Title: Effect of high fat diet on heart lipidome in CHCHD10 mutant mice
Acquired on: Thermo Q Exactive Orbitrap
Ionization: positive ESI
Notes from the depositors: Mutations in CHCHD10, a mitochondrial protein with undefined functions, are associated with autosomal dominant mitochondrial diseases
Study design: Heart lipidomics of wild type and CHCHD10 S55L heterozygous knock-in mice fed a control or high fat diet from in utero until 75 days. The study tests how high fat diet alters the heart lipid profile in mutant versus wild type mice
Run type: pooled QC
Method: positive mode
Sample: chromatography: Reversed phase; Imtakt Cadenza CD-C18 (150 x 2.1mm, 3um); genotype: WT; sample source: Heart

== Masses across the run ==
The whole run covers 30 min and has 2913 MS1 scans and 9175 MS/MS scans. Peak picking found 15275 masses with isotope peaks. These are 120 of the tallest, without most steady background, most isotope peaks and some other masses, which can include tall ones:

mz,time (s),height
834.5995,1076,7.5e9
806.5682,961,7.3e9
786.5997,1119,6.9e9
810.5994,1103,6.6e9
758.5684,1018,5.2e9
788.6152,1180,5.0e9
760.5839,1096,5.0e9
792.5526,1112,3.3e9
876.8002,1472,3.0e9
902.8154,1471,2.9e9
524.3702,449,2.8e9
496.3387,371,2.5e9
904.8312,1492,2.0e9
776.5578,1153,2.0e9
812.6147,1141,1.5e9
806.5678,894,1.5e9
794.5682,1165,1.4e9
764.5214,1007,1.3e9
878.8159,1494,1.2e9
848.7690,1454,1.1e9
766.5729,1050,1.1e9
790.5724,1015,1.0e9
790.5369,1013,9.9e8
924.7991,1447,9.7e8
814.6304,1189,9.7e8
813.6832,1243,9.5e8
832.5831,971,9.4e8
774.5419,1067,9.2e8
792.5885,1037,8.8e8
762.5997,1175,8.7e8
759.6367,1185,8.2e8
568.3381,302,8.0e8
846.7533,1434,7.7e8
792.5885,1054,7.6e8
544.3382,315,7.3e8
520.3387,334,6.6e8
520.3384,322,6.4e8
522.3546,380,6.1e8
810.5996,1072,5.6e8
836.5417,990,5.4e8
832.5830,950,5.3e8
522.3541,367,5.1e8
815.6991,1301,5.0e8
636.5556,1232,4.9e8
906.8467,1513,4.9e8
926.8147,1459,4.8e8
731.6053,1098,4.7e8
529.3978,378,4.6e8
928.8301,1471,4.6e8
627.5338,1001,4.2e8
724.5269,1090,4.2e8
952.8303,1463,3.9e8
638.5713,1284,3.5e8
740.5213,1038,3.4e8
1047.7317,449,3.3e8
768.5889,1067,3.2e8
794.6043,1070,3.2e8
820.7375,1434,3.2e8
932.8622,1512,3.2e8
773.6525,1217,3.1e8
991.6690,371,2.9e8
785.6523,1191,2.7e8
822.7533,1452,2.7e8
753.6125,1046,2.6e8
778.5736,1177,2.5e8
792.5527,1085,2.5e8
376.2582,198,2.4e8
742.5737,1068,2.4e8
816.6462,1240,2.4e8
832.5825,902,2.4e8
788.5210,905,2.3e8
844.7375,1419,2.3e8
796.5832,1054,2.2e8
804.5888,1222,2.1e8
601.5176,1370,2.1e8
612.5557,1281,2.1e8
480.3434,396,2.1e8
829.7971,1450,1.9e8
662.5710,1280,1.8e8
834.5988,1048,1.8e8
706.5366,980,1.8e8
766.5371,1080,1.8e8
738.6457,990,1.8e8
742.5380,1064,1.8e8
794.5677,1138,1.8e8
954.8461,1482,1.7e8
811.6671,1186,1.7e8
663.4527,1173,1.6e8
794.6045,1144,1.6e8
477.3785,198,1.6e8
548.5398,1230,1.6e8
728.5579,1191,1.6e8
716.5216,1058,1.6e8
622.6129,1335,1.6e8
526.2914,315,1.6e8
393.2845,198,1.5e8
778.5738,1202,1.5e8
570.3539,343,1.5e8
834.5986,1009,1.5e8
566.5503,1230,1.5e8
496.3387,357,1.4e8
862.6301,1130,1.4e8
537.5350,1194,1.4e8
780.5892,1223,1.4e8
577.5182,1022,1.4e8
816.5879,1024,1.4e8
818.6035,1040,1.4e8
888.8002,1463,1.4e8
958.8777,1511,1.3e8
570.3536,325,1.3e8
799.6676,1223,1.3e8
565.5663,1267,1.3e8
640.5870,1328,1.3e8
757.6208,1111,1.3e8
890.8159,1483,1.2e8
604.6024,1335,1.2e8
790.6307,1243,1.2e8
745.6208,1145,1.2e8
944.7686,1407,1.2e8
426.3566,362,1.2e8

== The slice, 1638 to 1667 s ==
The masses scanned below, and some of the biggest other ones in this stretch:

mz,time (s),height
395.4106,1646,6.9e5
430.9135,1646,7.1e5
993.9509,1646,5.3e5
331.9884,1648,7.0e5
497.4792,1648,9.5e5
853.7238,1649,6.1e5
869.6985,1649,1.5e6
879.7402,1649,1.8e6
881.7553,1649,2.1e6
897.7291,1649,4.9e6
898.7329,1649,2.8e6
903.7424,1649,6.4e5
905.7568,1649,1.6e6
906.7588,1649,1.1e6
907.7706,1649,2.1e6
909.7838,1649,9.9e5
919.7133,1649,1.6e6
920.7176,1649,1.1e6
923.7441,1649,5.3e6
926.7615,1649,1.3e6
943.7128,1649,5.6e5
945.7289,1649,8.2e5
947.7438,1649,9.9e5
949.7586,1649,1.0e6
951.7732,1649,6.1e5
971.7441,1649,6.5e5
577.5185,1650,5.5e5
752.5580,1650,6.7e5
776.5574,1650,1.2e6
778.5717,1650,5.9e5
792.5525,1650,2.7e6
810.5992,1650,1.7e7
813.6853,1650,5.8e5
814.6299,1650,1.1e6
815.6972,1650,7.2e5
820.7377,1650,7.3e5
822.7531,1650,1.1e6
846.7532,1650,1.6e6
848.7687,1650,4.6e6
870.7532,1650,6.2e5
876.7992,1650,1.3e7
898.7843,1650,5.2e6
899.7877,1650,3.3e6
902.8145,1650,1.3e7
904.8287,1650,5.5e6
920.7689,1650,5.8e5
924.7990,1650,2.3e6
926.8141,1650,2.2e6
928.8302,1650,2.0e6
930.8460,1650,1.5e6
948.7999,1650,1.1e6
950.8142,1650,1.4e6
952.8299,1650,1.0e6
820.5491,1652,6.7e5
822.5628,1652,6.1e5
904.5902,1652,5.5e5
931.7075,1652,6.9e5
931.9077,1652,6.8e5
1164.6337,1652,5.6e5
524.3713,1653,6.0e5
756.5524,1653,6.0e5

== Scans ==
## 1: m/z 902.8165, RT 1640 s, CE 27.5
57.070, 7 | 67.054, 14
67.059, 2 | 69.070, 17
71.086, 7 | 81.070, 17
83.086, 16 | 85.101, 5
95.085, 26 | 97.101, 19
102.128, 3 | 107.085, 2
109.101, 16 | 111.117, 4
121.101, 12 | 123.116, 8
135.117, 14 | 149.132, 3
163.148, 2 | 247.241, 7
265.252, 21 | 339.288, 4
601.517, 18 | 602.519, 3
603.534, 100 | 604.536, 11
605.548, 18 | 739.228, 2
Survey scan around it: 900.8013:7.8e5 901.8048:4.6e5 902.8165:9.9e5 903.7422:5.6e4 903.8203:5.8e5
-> Lipid: TG 54:3 (C57H104O6, [M+NH4]+). Only the total of carbons and double bonds is known.
Assigned peaks: 605.548 C39H73O4+; 603.534 C39H71O4+; 601.517 C39H69O4+; 265.252 C18H33O+; 247.241 C18H31+; 135.117 C10H15+; 123.116 C9H15+; 121.101 C9H13+; 111.117 C8H15+; 109.101 C8H13+; 97.101 C7H13+; 95.085 C7H11+; 85.101 C6H13+; 83.086 C6H11+; 81.070 C6H9+; 71.086 C5H11+; 69.070 C5H9+; 67.054 C5H7+; 57.070 C4H9+

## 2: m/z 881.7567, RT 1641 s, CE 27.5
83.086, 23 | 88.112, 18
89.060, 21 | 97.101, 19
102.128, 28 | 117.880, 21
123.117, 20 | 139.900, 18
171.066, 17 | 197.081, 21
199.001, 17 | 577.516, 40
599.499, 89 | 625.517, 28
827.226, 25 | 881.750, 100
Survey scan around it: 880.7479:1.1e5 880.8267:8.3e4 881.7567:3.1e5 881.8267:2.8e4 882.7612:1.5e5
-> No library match. Formula: undetermined. Low-mass fragments fit 171.066 C9H7N4+, 123.117 C9H15+, 102.128 C6H16N+, 97.101 C7H13+, 89.060 C4H9O2+, 88.112 C5H14N+, 83.086 C6H11+.

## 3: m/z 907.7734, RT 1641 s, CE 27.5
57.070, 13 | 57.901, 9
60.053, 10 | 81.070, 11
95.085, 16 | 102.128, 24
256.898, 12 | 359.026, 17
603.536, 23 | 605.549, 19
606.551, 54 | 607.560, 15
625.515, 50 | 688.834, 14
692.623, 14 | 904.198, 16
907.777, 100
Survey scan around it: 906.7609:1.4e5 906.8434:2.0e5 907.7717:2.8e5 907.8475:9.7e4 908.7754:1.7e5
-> Elutes with scan 1, and the two masses fit one molecule, C57H104O6, as [M+NH4]+ there and [M+Na]+ here. Going by this scan only: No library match. Formula: undetermined. Low-mass fragments fit 102.128 C6H16N+, 95.085 C7H11+, 81.070 C6H9+, 57.070 C4H9+.

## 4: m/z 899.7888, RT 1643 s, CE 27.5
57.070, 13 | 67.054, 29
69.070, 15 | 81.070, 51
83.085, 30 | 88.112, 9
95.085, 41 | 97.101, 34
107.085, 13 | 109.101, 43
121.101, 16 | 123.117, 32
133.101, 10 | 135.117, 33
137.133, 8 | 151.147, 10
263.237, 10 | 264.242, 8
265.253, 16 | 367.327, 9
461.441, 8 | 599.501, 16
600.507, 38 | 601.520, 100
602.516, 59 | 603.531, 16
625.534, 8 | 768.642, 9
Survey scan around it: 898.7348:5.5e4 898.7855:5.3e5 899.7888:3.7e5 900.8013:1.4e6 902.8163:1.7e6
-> The ion is C57H104NO6+. What was isolated is the M+1 isotope of that ion.

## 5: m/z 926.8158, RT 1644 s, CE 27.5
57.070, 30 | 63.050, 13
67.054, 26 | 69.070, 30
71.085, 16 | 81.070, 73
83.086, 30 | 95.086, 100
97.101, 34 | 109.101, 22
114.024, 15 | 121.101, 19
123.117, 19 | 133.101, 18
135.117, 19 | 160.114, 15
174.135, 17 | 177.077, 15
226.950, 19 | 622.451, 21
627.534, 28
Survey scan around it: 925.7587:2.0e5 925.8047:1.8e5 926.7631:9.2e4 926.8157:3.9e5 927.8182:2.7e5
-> Ion formula probably C59H108NO6+.
Assigned peaks: 627.534 C41H71O4+; 135.117 C10H15+; 133.101 C10H13+; 123.117 C9H15+; 121.101 C9H13+; 109.101 C8H13+; 97.101 C7H13+; 95.086 C7H11+; 83.086 C6H11+; 81.070 C6H9+; 71.085 C5H11+; 69.070 C5H9+; 67.054 C5H7+; 57.070 C4H9+

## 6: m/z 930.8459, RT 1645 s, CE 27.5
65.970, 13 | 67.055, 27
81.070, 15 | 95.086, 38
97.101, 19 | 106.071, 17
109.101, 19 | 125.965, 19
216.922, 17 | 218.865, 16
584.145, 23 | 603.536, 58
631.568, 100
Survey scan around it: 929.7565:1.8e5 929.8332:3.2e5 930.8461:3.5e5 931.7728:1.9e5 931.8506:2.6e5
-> Level 3: TG 56:3 | C59H108O6 | [M+NH4]+. Sum composition; the individual chains are not resolved.
Assigned peaks: 631.568 C41H75O4+; 603.536 C39H71O4+; 109.101 C8H13+; 97.101 C7H13+; 95.086 C7H11+; 81.070 C6H9+; 67.055 C5H7+

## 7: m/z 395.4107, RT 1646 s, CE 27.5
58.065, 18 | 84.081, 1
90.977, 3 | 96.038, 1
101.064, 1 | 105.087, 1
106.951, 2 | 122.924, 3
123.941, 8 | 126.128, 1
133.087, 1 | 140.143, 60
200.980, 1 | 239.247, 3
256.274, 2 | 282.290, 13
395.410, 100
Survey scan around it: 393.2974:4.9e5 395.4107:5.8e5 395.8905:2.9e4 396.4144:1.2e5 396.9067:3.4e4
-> C24H50N4, [M+H]+: HALS: 61260-55-7 or an isomer (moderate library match). CC1(C)CC(NCCCCCCNC2CC(C)(C)NC(C)(C)C2)CC(C)(C)N1.
Assigned peaks: 395.410 C24H51N4+ precursor; 282.290 C17H36N3+; 256.274 C15H34N3+; 239.247 C15H31N2+; 140.143 C9H18N+; 126.128 C8H16N+; 84.081 C5H10N+; 58.065 C3H8N+

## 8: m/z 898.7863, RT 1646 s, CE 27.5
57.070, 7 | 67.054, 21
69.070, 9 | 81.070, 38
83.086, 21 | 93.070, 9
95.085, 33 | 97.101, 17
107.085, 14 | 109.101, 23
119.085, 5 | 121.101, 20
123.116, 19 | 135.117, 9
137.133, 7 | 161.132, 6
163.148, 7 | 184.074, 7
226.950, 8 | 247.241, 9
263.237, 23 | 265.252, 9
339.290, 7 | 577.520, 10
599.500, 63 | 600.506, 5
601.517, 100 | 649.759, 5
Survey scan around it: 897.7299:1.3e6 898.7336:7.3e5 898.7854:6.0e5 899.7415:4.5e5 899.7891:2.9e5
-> Ion C57H104NO6+, likely [M+NH4]+ of C57H100O6; structure open.
Assigned peaks: 601.517 C39H69O4+; 599.500 C39H67O4+; 577.520 C37H69O4+; 339.290 C21H39O3+; 265.252 C18H33O+; 263.237 C18H31O+; 247.241 C18H31+; 163.148 C12H19+; 161.132 C12H17+; 137.133 C10H17+; 135.117 C10H15+; 123.116 C9H15+; 121.101 C9H13+; 119.085 C9H11+; 109.101 C8H13+; 107.085 C8H11+; 97.101 C7H13+; 95.085 C7H11+; 93.070 C7H9+; 83.086 C6H11+; 81.070 C6H9+; 69.070 C5H9+; 67.054 C5H7+; 57.070 C4H9+

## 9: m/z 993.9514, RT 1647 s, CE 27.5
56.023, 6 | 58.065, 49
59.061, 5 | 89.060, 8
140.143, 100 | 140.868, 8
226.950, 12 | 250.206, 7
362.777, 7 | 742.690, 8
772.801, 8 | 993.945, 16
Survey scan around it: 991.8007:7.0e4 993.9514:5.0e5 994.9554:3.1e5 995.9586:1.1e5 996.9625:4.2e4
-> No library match. Formula: undetermined. Low-mass fragments fit 140.143 C9H18N+, 89.060 C4H9O2+, 59.061 C2H7N2+, 58.065 C3H8N+.

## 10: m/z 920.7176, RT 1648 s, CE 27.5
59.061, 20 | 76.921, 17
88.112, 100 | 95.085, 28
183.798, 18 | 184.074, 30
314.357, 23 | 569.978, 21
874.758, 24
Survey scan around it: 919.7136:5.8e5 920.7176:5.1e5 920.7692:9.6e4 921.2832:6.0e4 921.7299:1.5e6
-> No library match. Formula: undetermined. Low-mass fragments fit 95.085 C7H11+, 88.112 C5H14N+, 59.061 C2H7N2+.

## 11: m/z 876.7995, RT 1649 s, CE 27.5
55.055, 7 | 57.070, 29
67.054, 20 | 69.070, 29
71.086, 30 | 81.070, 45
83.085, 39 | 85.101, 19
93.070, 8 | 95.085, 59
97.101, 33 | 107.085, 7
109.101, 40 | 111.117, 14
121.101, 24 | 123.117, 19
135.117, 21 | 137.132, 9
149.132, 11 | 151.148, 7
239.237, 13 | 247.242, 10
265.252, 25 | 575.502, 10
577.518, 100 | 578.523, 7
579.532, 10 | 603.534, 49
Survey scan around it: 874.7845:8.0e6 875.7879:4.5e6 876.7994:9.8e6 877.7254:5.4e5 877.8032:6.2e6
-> [M+NH4]+ of TG 52:2, C55H102O6 (rule-based lipid annotation).
Assigned peaks: 603.534 C39H71O4+; 579.532 C37H71O4+; 577.518 C37H69O4+; 575.502 C37H67O4+; 265.252 C18H33O+; 247.242 C18H31+; 239.237 C16H31O+; 151.148 C11H19+; 149.132 C11H17+; 137.132 C10H17+; 135.117 C10H15+; 123.117 C9H15+; 121.101 C9H13+; 111.117 C8H15+; 109.101 C8H13+; 107.085 C8H11+; 97.101 C7H13+; 95.085 C7H11+; 93.070 C7H9+; 85.101 C6H13+; 83.085 C6H11+; 81.070 C6H9+; 71.086 C5H11+; 69.070 C5H9+; 67.054 C5H7+; 57.070 C4H9+; 55.055 C4H7+

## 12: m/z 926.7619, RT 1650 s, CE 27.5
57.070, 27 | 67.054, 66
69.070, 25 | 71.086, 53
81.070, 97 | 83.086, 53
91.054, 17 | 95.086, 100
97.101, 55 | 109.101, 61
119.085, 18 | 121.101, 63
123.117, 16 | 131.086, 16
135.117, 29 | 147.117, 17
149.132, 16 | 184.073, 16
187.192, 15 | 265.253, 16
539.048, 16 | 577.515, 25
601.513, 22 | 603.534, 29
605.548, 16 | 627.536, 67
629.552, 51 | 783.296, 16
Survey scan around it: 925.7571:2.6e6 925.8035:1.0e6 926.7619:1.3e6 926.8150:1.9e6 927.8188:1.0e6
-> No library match. Formula: undetermined. Low-mass fragments fit 149.132 C11H17+, 147.117 C11H15+, 135.117 C10H15+, 131.086 C10H11+, 123.117 C9H15+, 121.101 C9H13+, 119.085 C9H11+, 109.101 C8H13+, 97.101 C7H13+, 95.086 C7H11+, 91.054 C7H7+, 83.086 C6H11+, 81.070 C6H9+, 71.086 C5H11+, 69.070 C5H9+, 67.054 C5H7+, 57.070 C4H9+. The spectrum may be mixed.

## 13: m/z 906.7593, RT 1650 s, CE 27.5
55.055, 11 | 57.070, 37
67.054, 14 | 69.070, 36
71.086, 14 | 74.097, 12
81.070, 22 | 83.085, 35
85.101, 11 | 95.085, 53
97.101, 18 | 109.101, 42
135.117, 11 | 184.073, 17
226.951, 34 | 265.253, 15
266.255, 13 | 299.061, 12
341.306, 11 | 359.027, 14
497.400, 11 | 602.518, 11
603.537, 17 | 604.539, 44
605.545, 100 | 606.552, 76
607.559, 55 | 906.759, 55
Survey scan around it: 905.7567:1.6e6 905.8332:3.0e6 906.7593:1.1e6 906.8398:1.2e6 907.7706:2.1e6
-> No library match. Formula: undetermined. Low-mass fragments fit 135.117 C10H15+, 109.101 C8H13+, 97.101 C7H13+, 95.085 C7H11+, 85.101 C6H13+, 83.085 C6H11+, 81.070 C6H9+, 74.097 C4H12N+, 71.086 C5H11+, 69.070 C5H9+, 67.054 C5H7+, 57.070 C4H9+, 55.055 C4H7+. The spectrum may be mixed.

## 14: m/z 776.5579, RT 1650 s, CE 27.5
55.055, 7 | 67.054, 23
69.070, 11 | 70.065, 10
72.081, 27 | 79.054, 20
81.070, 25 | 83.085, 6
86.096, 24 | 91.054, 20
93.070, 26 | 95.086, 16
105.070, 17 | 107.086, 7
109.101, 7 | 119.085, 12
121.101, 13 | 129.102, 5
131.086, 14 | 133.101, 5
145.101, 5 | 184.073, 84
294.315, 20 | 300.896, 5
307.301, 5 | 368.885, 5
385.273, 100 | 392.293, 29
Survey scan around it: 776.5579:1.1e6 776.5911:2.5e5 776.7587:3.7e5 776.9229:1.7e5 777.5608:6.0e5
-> Ion formula probably C45H79NO7P+. The spectrum may be mixed.
Assigned peaks: 392.293 C20H43NO4P+; 385.273 C25H37O3+; 307.301 C21H39O+; 294.315 C20H40N+; 145.101 C11H13+; 133.101 C10H13+; 131.086 C10H11+; 121.101 C9H13+; 119.085 C9H11+; 109.101 C8H13+; 107.086 C8H11+; 105.070 C8H9+; 95.086 C7H11+; 93.070 C7H9+; 91.054 C7H7+; 86.096 C5H12N+; 83.085 C6H11+; 81.070 C6H9+; 79.054 C6H7+; 72.081 C4H10N+; 70.065 C4H8N+; 69.070 C5H9+; 67.054 C5H7+; 55.055 C4H7+

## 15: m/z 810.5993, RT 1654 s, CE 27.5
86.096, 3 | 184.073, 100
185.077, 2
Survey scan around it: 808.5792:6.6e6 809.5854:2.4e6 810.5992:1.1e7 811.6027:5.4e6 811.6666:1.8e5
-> Ion formula probably C44H86NNaO8P+. Another ion of the same compound would help confirm this.

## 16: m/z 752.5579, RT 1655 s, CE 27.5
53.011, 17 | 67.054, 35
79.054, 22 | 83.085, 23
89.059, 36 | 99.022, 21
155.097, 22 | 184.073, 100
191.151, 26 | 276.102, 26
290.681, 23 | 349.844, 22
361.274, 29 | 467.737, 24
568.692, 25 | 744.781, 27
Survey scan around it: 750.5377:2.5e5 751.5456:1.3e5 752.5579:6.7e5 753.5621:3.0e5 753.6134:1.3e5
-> Ion formula probably C43H79NO7P+.
Assigned peaks: 361.274 C23H37O3+; 276.102 C18H14NO2+; 83.085 C6H11+; 79.054 C6H7+; 67.054 C5H7+

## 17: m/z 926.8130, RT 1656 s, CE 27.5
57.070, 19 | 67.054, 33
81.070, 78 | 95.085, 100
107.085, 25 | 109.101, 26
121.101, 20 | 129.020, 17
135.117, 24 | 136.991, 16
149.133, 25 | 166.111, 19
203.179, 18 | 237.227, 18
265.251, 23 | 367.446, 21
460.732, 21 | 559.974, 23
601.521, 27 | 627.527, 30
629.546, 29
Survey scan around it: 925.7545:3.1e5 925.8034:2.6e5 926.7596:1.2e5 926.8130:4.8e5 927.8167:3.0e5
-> Ion formula probably C59H108NO6+.
Assigned peaks: 601.521 C39H69O4+; 265.251 C18H33O+; 203.179 C15H23+; 149.133 C11H17+; 135.117 C10H15+; 121.101 C9H13+; 109.101 C8H13+; 107.085 C8H11+; 95.085 C7H11+; 81.070 C6H9+; 67.054 C5H7+; 57.070 C4H9+

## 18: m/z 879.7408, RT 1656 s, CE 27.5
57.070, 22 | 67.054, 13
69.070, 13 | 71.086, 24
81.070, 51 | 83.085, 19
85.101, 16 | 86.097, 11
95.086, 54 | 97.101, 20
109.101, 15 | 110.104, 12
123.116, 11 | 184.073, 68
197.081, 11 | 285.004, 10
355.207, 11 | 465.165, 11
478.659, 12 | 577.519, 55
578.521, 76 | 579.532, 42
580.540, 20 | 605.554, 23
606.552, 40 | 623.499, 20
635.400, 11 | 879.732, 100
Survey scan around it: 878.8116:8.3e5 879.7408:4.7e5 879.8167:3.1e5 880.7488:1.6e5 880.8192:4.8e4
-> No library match. Formula: undetermined. Low-mass fragments fit 123.116 C9H15+, 109.101 C8H13+, 97.101 C7H13+, 95.086 C7H11+, 86.097 C5H12N+, 85.101 C6H13+, 83.085 C6H11+, 81.070 C6H9+, 71.086 C5H11+, 69.070 C5H9+, 67.054 C5H7+, 57.070 C4H9+.

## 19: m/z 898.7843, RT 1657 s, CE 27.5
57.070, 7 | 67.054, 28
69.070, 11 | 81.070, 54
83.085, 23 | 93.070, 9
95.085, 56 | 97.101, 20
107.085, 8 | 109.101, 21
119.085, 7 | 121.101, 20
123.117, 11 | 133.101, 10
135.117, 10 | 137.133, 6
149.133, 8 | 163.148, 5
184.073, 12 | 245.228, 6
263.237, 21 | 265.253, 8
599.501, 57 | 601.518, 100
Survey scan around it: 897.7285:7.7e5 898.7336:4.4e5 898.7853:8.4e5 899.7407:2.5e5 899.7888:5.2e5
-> Ion formula probably C57H104NO6+.
Assigned peaks: 601.518 C39H69O4+; 599.501 C39H67O4+; 265.253 C18H33O+; 263.237 C18H31O+; 163.148 C12H19+; 149.133 C11H17+; 137.133 C10H17+; 135.117 C10H15+; 133.101 C10H13+; 123.117 C9H15+; 121.101 C9H13+; 119.085 C9H11+; 109.101 C8H13+; 107.085 C8H11+; 97.101 C7H13+; 95.085 C7H11+; 93.070 C7H9+; 83.085 C6H11+; 81.070 C6H9+; 69.070 C5H9+; 67.054 C5H7+; 57.070 C4H9+

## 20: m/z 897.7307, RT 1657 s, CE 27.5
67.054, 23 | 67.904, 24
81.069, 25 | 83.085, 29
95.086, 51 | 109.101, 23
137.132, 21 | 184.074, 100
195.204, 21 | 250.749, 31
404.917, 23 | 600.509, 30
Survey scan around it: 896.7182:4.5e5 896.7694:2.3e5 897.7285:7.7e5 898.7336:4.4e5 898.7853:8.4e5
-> Comes out with scan 11, and together they fit one molecule, C55H102O6, as [M+NH4]+ there and [M+K]+ here. Without that clue: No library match. Formula: undetermined. Low-mass fragments fit 137.132 C10H17+, 109.101 C8H13+, 95.086 C7H11+, 83.085 C6H11+, 81.069 C6H9+, 67.054 C5H7+.

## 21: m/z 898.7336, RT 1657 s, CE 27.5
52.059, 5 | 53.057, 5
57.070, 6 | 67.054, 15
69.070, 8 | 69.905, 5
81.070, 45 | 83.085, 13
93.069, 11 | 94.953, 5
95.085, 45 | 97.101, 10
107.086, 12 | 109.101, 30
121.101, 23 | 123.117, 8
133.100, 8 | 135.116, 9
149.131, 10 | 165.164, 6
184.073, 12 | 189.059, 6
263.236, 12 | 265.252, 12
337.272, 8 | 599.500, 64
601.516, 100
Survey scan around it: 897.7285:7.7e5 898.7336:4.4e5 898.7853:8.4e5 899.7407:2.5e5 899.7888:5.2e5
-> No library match. Formula: undetermined. Low-mass fragments fit 165.164 C12H21+, 135.116 C10H15+, 123.117 C9H15+, 121.101 C9H13+, 109.101 C8H13+, 107.086 C8H11+, 97.101 C7H13+, 95.085 C7H11+, 93.069 C7H9+, 83.085 C6H11+, 81.070 C6H9+, 69.070 C5H9+, 67.054 C5H7+, 57.070 C4H9+. The spectrum may be mixed.

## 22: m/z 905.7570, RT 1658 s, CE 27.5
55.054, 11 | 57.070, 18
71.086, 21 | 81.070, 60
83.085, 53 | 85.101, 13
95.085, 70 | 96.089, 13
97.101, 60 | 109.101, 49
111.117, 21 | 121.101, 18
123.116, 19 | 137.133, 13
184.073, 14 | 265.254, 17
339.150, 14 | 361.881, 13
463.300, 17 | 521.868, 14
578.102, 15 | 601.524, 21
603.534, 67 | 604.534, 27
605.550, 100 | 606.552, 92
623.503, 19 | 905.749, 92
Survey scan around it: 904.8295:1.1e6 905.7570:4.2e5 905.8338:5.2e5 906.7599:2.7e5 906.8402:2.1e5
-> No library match. Formula: undetermined. Low-mass fragments fit 137.133 C10H17+, 123.116 C9H15+, 121.101 C9H13+, 111.117 C8H15+, 109.101 C8H13+, 97.101 C7H13+, 95.085 C7H11+, 85.101 C6H13+, 83.085 C6H11+, 81.070 C6H9+, 71.086 C5H11+, 57.070 C4H9+, 55.054 C4H7+. The spectrum may be mixed.

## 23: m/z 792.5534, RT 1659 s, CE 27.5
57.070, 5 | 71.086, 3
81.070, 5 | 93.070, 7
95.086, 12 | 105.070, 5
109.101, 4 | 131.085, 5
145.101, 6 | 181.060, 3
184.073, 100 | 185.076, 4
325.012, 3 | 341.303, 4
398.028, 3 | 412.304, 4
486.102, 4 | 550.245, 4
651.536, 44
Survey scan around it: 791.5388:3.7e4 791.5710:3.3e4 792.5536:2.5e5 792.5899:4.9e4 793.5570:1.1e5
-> Ion formula probably C45H79NO8P+.
Assigned peaks: 651.536 C43H71O4+; 145.101 C11H13+; 131.085 C10H11+; 105.070 C8H9+; 95.086 C7H11+; 93.070 C7H9+; 81.070 C6H9+; 57.070 C4H9+

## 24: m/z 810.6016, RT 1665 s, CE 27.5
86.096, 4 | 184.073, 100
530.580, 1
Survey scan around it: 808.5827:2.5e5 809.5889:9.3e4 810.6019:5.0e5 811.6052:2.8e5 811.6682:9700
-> Ion C46H85NO8P+, likely [M+H]+ of C46H84NO8P; structure open.

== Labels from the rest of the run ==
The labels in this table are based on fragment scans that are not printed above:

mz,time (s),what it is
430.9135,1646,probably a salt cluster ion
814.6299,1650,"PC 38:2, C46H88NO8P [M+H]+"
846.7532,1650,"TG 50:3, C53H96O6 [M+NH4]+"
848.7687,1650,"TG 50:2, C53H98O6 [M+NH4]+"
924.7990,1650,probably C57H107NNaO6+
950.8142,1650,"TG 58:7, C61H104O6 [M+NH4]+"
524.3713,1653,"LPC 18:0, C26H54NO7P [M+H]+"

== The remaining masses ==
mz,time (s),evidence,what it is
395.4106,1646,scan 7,"tentatively HALS: 61260-55-7 or an isomer, C24H50N4 [M+H]+, usually a lab contaminant"
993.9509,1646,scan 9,unknown
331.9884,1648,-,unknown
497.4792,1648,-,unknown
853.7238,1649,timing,probably [M+Na]+ of the molecule that gives 848.7687 (TG 50:2)
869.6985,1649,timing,probably [M+K]+ of the molecule that gives 848.7687 (TG 50:2)
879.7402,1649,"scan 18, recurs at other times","unknown (perhaps background, or a peak's tail)"
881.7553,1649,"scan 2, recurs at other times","unknown (perhaps background, or a peak's tail)"
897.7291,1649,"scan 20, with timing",probably [M+K]+ of the molecule that gives 876.7992 (TG 52:2)
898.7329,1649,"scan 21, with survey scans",probably an isotope peak of 897.7291
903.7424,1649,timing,probably [M+Na]+ of the molecule that gives 898.7843 (C57H100O6)
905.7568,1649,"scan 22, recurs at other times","unknown (perhaps background, or a peak's tail)"
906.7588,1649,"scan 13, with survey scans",probably an isotope peak of 905.7568
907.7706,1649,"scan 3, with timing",probably [M+Na]+ of the molecule that gives 902.8145 (TG 54:3)
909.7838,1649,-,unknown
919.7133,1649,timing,probably [M+K]+ of the molecule that gives 898.7843 (C57H100O6)
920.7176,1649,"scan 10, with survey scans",probably an isotope peak of 919.7133
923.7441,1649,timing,probably [M+K]+ of the molecule that gives 902.8145 (TG 54:3)
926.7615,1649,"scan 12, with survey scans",probably an isotope peak of 925.7567
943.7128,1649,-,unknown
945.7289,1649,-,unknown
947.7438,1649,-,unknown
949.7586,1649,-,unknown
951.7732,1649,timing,probably [M+K]+ of the molecule that gives 930.8460 (TG 56:3)
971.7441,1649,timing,probably [M+K]+ of the molecule that gives 950.8142 (TG 58:7)
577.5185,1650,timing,probably an in-source fragment of the molecule that gives 876.7992 (TG 52:2)
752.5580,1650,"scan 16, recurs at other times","tentatively C43H79NO7P+ (perhaps background, or a peak's tail)"
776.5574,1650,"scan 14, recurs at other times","tentatively C45H79NO7P+ (the spectrum may be mixed) (perhaps background, or a peak's tail)"
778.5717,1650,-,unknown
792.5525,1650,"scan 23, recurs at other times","tentatively C45H79NO8P+ (perhaps background, or a peak's tail)"
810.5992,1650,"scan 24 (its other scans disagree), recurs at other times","probably C46H84NO8P [M+H]+ (perhaps background, or a peak's tail)"
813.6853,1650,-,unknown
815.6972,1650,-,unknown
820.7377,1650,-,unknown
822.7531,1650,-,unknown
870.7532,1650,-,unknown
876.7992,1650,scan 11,"TG 52:2, C55H102O6 [M+NH4]+"
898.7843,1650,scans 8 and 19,probably C57H100O6 [M+NH4]+
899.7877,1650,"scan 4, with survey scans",probably an isotope peak of 898.7843
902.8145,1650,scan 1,"TG 54:3, C57H104O6 [M+NH4]+"
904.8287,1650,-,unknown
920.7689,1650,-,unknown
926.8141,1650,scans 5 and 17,tentatively C59H108NO6+
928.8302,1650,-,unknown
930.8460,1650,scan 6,"TG 56:3, C59H108O6 [M+NH4]+"
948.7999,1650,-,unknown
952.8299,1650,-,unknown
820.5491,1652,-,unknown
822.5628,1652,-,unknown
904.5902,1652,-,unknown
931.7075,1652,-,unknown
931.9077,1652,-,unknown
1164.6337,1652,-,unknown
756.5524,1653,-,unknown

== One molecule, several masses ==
- At 1650 s, 3 masses probably come from one molecule, TG 54:3 (C57H104O6): 902.8145 [M+NH4]+, 907.7706 [M+Na]+ and 923.7441 [M+K]+.
- At 1650 s, 3 masses probably come from one molecule, TG 52:2 (C55H102O6): 876.7992 [M+NH4]+, 897.7291 [M+K]+ and 577.5185 fragment.
- At 1650 s, 2 masses probably come from one molecule, TG 56:3 (C59H108O6): 930.8460 [M+NH4]+ and 951.7732 [M+K]+.
- At 1650 s, 3 masses probably come from one molecule, TG 50:2 (C53H98O6): 848.7687 [M+NH4]+, 853.7238 [M+Na]+ and 869.6985 [M+K]+.
- At 1650 s, 2 masses probably come from one molecule, TG 58:7 (C61H104O6): 950.8142 [M+NH4]+ and 971.7441 [M+K]+.
- At 1650 s, 3 masses probably come from one molecule, C57H100O6: 898.7843 [M+NH4]+, 903.7424 [M+Na]+ and 919.7133 [M+K]+.